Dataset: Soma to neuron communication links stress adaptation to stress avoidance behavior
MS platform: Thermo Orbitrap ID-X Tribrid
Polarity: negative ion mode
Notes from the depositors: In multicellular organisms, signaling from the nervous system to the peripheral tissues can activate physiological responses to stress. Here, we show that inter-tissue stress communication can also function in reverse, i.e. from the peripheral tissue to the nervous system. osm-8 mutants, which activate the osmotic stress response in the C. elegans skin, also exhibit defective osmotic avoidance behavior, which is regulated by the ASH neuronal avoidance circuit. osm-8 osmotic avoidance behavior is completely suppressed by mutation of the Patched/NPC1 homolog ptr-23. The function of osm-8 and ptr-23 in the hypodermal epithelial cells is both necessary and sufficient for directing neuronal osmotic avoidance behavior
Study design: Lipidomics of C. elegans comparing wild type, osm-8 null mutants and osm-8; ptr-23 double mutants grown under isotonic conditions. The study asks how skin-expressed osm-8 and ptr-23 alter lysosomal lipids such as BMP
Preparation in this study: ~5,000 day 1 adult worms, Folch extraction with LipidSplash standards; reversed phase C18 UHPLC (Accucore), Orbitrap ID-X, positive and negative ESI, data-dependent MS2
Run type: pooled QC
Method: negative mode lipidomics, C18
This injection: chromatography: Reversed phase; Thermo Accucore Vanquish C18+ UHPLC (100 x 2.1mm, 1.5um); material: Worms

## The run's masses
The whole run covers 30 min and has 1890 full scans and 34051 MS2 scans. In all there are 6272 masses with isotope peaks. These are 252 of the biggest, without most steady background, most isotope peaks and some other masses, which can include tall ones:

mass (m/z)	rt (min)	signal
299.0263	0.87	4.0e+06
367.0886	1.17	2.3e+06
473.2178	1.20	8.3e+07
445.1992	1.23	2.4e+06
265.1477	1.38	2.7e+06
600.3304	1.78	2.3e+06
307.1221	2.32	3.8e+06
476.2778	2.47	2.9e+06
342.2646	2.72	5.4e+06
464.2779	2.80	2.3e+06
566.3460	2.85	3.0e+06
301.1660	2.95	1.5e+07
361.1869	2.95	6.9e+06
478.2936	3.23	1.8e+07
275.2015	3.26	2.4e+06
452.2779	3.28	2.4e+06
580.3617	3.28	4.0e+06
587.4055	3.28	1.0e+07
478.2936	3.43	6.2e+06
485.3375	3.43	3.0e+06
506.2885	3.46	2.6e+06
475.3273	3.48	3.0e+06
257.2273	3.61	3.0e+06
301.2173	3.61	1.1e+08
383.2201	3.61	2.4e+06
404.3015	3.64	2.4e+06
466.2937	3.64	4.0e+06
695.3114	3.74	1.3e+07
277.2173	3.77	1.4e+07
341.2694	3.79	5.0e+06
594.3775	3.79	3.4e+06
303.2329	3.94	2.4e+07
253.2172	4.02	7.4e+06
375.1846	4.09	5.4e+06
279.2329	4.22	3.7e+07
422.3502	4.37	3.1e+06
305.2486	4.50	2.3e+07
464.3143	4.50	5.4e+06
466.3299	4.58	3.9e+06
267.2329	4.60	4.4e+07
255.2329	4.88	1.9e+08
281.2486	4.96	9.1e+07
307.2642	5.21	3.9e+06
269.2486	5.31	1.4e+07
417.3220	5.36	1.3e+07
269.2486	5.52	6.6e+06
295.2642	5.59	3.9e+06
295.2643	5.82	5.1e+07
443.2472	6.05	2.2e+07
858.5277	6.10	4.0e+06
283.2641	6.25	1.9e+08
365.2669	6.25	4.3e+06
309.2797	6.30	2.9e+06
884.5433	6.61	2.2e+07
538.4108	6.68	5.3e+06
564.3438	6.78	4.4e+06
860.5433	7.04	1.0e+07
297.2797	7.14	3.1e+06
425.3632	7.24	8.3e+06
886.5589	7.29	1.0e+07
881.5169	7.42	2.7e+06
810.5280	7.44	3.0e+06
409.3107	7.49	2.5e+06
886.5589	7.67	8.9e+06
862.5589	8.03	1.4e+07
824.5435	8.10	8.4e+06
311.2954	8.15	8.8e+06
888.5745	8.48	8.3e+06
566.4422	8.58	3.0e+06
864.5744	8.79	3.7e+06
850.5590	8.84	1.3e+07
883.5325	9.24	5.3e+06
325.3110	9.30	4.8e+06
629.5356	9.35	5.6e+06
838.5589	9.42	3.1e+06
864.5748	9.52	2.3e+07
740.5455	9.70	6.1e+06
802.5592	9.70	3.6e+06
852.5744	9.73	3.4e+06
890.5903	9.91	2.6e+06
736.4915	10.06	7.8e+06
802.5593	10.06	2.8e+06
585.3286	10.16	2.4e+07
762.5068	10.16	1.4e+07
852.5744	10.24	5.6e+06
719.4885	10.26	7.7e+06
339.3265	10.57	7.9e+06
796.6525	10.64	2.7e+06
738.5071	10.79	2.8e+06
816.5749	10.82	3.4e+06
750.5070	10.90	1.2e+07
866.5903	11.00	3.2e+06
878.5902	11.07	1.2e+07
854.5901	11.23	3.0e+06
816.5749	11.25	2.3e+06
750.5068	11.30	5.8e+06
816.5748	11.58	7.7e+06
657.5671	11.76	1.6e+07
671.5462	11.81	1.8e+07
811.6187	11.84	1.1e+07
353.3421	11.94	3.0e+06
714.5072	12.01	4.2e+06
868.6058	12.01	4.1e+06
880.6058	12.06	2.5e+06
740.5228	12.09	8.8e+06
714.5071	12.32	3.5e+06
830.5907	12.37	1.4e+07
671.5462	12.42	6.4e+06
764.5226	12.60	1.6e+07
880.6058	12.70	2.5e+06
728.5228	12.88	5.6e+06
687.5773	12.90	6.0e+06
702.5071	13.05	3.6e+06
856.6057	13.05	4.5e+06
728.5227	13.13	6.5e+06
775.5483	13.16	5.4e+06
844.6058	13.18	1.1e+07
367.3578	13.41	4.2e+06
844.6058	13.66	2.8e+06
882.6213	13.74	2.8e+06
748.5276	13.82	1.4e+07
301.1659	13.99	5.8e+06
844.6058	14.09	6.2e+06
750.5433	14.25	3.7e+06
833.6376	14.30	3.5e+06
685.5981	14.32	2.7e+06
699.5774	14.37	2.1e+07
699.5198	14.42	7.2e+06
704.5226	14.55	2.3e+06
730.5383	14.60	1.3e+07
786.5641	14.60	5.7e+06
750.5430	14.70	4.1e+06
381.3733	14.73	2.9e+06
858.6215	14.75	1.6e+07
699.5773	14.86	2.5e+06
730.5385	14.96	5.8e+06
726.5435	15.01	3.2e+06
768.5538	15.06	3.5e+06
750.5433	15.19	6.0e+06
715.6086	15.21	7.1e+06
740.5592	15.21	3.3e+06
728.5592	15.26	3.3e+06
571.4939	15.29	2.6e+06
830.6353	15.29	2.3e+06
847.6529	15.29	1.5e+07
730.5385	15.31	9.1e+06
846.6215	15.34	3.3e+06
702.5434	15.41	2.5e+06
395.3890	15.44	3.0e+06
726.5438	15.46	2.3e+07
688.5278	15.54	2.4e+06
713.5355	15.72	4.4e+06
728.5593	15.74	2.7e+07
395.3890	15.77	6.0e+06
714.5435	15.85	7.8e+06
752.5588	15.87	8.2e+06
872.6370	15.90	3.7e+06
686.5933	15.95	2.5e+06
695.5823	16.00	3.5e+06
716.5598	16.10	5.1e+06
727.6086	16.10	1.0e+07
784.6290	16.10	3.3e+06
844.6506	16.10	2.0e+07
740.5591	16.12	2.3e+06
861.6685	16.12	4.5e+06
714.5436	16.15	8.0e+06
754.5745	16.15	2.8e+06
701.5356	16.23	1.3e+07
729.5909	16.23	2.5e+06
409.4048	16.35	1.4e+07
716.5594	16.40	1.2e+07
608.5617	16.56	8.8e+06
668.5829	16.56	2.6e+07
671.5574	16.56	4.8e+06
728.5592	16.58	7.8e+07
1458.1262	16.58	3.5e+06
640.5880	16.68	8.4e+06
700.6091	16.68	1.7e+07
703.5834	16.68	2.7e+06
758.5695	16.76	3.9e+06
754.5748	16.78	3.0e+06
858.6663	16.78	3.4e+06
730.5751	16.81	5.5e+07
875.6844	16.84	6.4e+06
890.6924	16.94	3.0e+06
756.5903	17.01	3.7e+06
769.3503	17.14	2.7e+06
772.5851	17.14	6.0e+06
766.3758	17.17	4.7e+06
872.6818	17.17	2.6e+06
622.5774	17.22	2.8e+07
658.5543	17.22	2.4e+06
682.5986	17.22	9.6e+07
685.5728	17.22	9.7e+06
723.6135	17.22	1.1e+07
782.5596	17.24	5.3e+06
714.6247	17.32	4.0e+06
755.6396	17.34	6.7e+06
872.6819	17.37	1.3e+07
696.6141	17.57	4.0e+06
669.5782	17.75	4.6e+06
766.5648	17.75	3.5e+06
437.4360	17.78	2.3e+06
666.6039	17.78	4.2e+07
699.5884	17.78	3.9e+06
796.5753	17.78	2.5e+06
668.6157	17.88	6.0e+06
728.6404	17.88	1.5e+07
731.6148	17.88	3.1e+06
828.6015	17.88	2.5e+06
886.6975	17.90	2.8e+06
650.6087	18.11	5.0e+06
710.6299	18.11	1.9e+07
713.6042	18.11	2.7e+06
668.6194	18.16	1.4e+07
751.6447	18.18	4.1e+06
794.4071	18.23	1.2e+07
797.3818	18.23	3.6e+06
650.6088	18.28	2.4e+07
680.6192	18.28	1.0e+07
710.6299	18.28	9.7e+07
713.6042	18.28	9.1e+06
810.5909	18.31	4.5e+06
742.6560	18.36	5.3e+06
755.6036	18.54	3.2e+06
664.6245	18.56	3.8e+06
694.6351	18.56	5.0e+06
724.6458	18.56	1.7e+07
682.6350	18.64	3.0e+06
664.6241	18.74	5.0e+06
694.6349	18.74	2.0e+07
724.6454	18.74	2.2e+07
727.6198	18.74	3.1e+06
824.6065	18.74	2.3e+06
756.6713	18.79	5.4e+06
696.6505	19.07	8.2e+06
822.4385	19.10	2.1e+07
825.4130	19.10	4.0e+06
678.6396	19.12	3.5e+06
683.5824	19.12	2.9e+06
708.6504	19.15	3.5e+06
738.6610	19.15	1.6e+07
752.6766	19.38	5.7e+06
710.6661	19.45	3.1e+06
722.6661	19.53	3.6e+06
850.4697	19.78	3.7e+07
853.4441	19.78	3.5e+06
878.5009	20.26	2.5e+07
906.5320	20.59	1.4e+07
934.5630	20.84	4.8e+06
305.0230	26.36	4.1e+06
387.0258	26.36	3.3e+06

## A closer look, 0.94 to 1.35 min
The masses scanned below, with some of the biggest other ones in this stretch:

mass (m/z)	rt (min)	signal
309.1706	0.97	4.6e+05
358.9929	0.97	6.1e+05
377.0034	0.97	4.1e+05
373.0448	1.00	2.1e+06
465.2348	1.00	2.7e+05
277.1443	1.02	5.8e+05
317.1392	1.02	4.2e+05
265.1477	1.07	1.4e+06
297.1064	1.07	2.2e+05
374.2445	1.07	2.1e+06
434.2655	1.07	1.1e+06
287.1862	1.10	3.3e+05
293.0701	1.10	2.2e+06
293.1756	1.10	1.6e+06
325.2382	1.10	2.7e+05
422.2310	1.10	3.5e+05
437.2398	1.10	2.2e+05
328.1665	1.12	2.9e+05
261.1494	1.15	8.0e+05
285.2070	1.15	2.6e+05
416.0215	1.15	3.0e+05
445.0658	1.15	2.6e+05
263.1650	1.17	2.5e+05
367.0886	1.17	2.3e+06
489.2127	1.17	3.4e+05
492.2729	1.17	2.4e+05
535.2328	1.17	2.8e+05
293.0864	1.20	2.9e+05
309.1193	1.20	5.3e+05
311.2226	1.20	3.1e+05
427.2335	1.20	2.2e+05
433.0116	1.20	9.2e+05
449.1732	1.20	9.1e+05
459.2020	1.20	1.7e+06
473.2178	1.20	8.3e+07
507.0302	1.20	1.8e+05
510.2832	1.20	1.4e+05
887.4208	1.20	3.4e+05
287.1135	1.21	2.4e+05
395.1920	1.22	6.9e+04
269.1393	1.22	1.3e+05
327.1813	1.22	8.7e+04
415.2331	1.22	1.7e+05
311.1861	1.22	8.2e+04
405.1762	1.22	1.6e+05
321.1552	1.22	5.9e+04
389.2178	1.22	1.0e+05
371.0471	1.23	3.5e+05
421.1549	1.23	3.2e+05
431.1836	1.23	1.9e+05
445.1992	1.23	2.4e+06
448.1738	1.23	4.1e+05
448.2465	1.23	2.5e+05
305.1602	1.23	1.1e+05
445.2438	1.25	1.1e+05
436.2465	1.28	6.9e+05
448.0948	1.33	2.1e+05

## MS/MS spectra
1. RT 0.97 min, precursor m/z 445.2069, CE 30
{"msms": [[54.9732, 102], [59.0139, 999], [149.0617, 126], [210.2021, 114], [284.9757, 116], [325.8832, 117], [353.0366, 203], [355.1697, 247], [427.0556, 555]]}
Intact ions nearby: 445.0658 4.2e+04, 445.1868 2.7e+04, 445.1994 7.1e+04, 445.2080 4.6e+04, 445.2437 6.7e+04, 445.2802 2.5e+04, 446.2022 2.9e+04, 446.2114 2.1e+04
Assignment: Ion formula probably C21H33O10-. Another ion of the same compound would help confirm this. Some main peaks are unassigned, so the spectrum may be mixed. The spectrum may be mixed.

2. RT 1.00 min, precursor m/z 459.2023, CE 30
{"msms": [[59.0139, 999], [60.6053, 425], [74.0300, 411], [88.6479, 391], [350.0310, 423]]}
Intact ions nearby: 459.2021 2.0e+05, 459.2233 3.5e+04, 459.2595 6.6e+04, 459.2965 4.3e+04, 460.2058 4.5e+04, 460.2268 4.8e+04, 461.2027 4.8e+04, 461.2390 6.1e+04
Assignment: Composition C25H31O8-; not identified further. A better scan would help confirm this. Some main peaks are unassigned, so the spectrum may be mixed.

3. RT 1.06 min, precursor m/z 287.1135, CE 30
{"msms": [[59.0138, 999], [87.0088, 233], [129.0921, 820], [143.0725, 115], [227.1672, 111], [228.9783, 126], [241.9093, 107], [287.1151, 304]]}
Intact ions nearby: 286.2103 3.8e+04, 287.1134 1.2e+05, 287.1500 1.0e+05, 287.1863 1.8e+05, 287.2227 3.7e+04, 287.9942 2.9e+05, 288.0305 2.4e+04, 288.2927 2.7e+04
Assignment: Ion formula probably C13H19O7-. A better scan would help confirm this. The spectrum may be mixed.
Peak assignments: 287.1151: C13H19O7- precursor; 129.0921: C7H13O2- loss of C6H6O5; 87.0088: C3H3O3-; 59.0138: C2H3O2-

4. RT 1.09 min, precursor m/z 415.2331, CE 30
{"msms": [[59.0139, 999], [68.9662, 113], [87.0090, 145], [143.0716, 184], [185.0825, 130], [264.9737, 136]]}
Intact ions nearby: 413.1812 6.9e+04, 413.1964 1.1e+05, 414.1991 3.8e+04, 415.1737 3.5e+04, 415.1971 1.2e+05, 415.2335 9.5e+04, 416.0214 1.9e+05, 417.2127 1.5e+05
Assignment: Composition C21H35O8-; not identified further.
Peak assignments: 185.0825: C9H13O4-; 143.0716: C7H11O3-; 87.0090: C3H3O3-; 59.0139: C2H3O2-

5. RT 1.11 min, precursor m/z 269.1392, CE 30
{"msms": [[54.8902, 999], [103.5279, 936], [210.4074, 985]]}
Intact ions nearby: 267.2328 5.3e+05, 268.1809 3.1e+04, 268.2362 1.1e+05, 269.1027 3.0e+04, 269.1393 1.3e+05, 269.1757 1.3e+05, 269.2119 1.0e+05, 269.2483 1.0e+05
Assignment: Ion formula probably C14H21O5-. A better scan would help confirm this. The spectrum may be mixed.

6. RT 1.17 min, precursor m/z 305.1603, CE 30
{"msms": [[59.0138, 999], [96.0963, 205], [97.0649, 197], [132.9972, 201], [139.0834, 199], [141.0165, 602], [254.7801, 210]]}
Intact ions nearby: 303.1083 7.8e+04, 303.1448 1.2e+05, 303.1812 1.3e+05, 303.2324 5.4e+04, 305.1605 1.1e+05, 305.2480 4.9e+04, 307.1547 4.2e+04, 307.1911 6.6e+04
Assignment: Ion formula probably C14H25O7-. A better scan would help confirm this.

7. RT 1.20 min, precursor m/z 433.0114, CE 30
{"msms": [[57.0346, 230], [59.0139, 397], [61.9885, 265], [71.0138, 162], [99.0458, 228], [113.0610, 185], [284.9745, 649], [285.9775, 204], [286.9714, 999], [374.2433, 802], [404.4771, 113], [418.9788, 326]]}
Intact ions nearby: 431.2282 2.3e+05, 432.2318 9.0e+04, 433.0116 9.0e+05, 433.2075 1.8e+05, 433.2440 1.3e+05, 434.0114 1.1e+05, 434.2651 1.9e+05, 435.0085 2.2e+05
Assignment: No annotation.

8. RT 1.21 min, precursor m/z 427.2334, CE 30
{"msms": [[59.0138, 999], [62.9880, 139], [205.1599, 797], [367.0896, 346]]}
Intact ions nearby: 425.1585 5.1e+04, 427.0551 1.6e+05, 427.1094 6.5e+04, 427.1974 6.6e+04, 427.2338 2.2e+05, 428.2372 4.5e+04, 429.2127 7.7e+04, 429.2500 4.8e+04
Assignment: Composition C22H35O8-; not identified further. A better scan would help confirm this. The spectrum may be mixed.
Peak assignments: 205.1599: C14H21O-; 59.0138: C2H3O2-

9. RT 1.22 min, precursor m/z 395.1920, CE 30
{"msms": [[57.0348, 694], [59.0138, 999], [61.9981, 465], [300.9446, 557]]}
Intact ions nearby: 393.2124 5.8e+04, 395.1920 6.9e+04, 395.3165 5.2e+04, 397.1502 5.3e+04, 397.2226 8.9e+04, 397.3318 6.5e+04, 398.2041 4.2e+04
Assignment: Composition C17H31O10-; not identified further. A better scan would help confirm this.
Peak assignments: 59.0138: C2H3O2-; 57.0348: C3H5O-

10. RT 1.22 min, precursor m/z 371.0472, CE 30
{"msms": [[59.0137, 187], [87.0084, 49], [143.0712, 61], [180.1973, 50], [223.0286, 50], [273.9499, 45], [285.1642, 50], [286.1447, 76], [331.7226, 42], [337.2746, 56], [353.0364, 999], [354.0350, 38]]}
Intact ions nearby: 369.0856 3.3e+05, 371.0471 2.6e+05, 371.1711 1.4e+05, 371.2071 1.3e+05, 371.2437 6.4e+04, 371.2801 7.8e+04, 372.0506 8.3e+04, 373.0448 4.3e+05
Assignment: Tentative formulas, best first: C12H11N4O10- 0.44; C23H12ClO3- 0.37; C15H16ClN2O5S- 0.18. Mass differences fit H2O to 353.0364. The spectrum may be mixed.

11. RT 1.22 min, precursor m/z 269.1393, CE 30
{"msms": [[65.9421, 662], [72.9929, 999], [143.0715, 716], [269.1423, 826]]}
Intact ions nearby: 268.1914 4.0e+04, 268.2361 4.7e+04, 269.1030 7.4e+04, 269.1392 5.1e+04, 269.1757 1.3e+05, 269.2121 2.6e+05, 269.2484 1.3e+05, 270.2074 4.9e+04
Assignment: Composition C14H21O5-; not identified further. A better scan would help confirm this. The spectrum may be mixed.
Peak assignments: 269.1423: C14H21O5- precursor; 143.0715: C7H11O3- loss of C7H10O2; 72.9929: C2HO3- loss of C12H20O2

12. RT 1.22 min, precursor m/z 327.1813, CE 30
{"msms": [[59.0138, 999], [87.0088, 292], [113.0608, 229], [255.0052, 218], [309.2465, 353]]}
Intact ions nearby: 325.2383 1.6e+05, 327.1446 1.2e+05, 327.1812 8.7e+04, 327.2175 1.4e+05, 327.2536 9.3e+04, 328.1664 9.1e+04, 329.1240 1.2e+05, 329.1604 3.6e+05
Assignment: Composition C17H27O6-; not identified further. A better scan would help confirm this. The spectrum may be mixed.
Peak assignments: 113.0608: C6H9O2-; 87.0088: C3H3O3-; 59.0138: C2H3O2-

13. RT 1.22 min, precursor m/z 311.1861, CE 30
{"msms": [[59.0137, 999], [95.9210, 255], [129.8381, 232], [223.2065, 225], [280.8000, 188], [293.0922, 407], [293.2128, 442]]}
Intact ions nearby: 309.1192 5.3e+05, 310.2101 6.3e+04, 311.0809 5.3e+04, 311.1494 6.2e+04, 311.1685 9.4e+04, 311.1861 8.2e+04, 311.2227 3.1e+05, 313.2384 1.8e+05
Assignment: Ion formula probably C17H27O5-. The spectrum may be mixed.

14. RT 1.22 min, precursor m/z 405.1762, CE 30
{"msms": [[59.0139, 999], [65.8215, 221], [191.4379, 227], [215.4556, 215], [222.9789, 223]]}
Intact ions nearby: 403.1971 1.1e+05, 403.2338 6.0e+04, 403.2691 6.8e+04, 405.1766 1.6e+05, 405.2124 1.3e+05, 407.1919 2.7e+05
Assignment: Composition C18H29O10-; not identified further. A better scan would help confirm this.
Peak assignments: 59.0139: C2H3O2-

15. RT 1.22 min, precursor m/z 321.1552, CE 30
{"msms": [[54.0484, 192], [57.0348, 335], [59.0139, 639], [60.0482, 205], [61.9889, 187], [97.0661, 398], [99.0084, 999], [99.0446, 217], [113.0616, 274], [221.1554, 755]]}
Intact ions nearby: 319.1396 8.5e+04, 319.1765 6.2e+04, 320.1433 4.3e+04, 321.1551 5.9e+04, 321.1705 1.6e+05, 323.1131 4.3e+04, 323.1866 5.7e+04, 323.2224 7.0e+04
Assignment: Ion formula probably C14H25O8-. A better scan would help confirm this. The spectrum may be mixed.
Peak assignments: 113.0616: C6H9O2-; 99.0446: C5H7O2-; 99.0084: C4H3O3-; 97.0661: C6H9O-; 59.0139: C2H3O2-; 57.0348: C3H5O-

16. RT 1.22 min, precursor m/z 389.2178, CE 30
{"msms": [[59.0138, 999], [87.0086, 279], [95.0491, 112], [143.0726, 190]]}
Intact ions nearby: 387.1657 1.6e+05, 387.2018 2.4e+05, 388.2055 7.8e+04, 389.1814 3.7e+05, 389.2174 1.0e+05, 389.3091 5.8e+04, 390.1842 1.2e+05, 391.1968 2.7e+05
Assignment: Ion formula probably C19H33O8-. The spectrum may be mixed.
Peak assignments: 87.0086: C3H3O3-; 59.0138: C2H3O2-

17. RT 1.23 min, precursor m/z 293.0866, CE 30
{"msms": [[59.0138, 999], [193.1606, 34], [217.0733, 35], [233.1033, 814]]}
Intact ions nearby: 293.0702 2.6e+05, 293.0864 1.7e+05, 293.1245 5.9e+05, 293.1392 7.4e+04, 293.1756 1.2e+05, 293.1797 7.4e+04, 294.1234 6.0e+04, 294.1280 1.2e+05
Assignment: Tentative formulas, best first: C11H17O9- 0.41. The spectrum may be mixed.

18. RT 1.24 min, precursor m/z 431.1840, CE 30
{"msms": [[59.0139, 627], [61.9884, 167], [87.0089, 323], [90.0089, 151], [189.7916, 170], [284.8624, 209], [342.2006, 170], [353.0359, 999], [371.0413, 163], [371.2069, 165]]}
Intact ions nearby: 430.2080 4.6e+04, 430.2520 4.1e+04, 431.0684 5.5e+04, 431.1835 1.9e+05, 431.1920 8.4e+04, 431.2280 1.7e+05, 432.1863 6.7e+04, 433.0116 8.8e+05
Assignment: This mass peaks at the same time as that of scan 1, and together they fit one molecule, C19H30O8, as [M+CH3COO]- there and [M+HCOO]- here. Going by this scan only: No confident match or formula. The spectrum may be mixed.

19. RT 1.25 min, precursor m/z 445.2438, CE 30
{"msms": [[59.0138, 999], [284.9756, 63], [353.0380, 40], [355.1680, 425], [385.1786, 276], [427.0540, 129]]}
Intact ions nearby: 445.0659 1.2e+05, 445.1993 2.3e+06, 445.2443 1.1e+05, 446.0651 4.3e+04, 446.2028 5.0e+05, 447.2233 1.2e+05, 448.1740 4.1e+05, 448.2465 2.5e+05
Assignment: Ion formula probably C22H37O9-. Another ion of the same compound would help confirm this. The spectrum may be mixed.
Peak assignments: 59.0138: C2H3O2-

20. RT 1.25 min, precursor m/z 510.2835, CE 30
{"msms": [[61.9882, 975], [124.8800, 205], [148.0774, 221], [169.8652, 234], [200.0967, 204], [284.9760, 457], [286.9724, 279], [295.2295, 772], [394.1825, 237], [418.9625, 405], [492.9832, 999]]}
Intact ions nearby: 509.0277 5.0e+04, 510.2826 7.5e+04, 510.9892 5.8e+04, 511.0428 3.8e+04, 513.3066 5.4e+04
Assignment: Ion formula probably C23H45NO9P-. Another ion of the same compound would help confirm this. Some main peaks are unassigned, so the spectrum may be mixed. The spectrum may be mixed.

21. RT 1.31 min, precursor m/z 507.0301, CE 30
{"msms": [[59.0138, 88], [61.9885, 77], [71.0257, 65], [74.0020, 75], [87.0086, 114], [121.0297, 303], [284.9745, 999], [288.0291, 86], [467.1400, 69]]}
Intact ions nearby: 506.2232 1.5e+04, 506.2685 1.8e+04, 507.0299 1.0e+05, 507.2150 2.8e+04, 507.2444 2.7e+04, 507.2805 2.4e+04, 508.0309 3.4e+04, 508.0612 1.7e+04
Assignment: No confident match or formula.

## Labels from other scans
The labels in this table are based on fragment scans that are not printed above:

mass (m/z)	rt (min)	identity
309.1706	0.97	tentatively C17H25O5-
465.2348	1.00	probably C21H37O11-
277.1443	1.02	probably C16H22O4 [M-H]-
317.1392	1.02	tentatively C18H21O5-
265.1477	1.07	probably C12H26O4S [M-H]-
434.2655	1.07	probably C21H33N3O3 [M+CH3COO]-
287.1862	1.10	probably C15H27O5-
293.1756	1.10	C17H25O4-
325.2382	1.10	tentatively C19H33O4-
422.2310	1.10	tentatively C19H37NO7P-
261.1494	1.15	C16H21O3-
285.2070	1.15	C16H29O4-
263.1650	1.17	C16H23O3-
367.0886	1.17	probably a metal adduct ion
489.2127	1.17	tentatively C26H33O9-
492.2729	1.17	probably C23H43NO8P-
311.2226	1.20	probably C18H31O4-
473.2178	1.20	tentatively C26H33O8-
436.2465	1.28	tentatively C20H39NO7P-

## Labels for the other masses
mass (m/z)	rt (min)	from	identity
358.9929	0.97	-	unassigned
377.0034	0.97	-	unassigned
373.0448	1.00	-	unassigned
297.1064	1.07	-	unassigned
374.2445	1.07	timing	probably [M-H]- of the molecule that gives 434.2655 (C21H33N3O3)
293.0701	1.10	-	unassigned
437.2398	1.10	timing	probably [M+NO3]- of the molecule that gives 434.2655 (C21H33N3O3)
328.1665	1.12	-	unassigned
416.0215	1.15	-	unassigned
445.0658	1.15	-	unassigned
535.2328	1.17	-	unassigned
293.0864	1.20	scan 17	unassigned
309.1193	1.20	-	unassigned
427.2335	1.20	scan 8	probably C22H35O8- (the spectrum may be mixed)
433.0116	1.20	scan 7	unassigned
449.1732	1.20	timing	probably [M+Cl]- of the molecule that gives 473.2178 (tentatively C24H30O6)
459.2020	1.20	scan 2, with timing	probably [M+HCOO]- of the molecule that gives 473.2178 (tentatively C24H30O6)
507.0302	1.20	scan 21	unassigned
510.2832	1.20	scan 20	tentatively C23H45NO9P- (the spectrum may be mixed)
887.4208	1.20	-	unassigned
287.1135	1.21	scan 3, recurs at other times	tentatively C13H19O7- (the spectrum may be mixed) (perhaps background, or a peak's tail)
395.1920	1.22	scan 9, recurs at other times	probably C17H31O10- (perhaps background, or a peak's tail)
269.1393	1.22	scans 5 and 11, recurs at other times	tentatively C14H21O5- (the spectrum may be mixed) (perhaps background, or a peak's tail)
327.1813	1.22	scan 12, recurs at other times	probably C17H27O6- (the spectrum may be mixed) (perhaps background, or a peak's tail)
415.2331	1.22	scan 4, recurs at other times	C21H35O8- (perhaps background, or a peak's tail)
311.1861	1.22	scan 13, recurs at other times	tentatively C17H27O5- (the spectrum may be mixed) (perhaps background, or a peak's tail)
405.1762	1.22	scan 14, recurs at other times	probably C18H29O10- (perhaps background, or a peak's tail)
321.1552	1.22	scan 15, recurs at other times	tentatively C14H25O8- (the spectrum may be mixed) (perhaps background, or a peak's tail)
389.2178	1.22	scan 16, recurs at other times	tentatively C19H33O8- (the spectrum may be mixed) (perhaps background, or a peak's tail)
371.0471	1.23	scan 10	unassigned
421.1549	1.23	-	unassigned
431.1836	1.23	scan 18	unassigned
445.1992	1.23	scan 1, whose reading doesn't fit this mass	unassigned
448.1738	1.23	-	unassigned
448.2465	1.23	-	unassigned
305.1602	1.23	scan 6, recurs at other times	tentatively C14H25O7- (perhaps background, or a peak's tail)
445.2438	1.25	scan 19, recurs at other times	tentatively C22H37O9- (the spectrum may be mixed) (perhaps background, or a peak's tail)
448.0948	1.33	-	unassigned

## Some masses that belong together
- At 1.07 min, 3 masses probably come from one molecule, C21H33N3O3: 434.2655 [M+CH3COO]-, 374.2445 [M-H]- and 437.2398 [M+NO3]-.
- At 1.20 min, 3 masses probably come from one molecule, C24H30O6: 473.2178 [M+CH3COO]-, 459.2020 [M+HCOO]- and 449.1732 [M+Cl]-.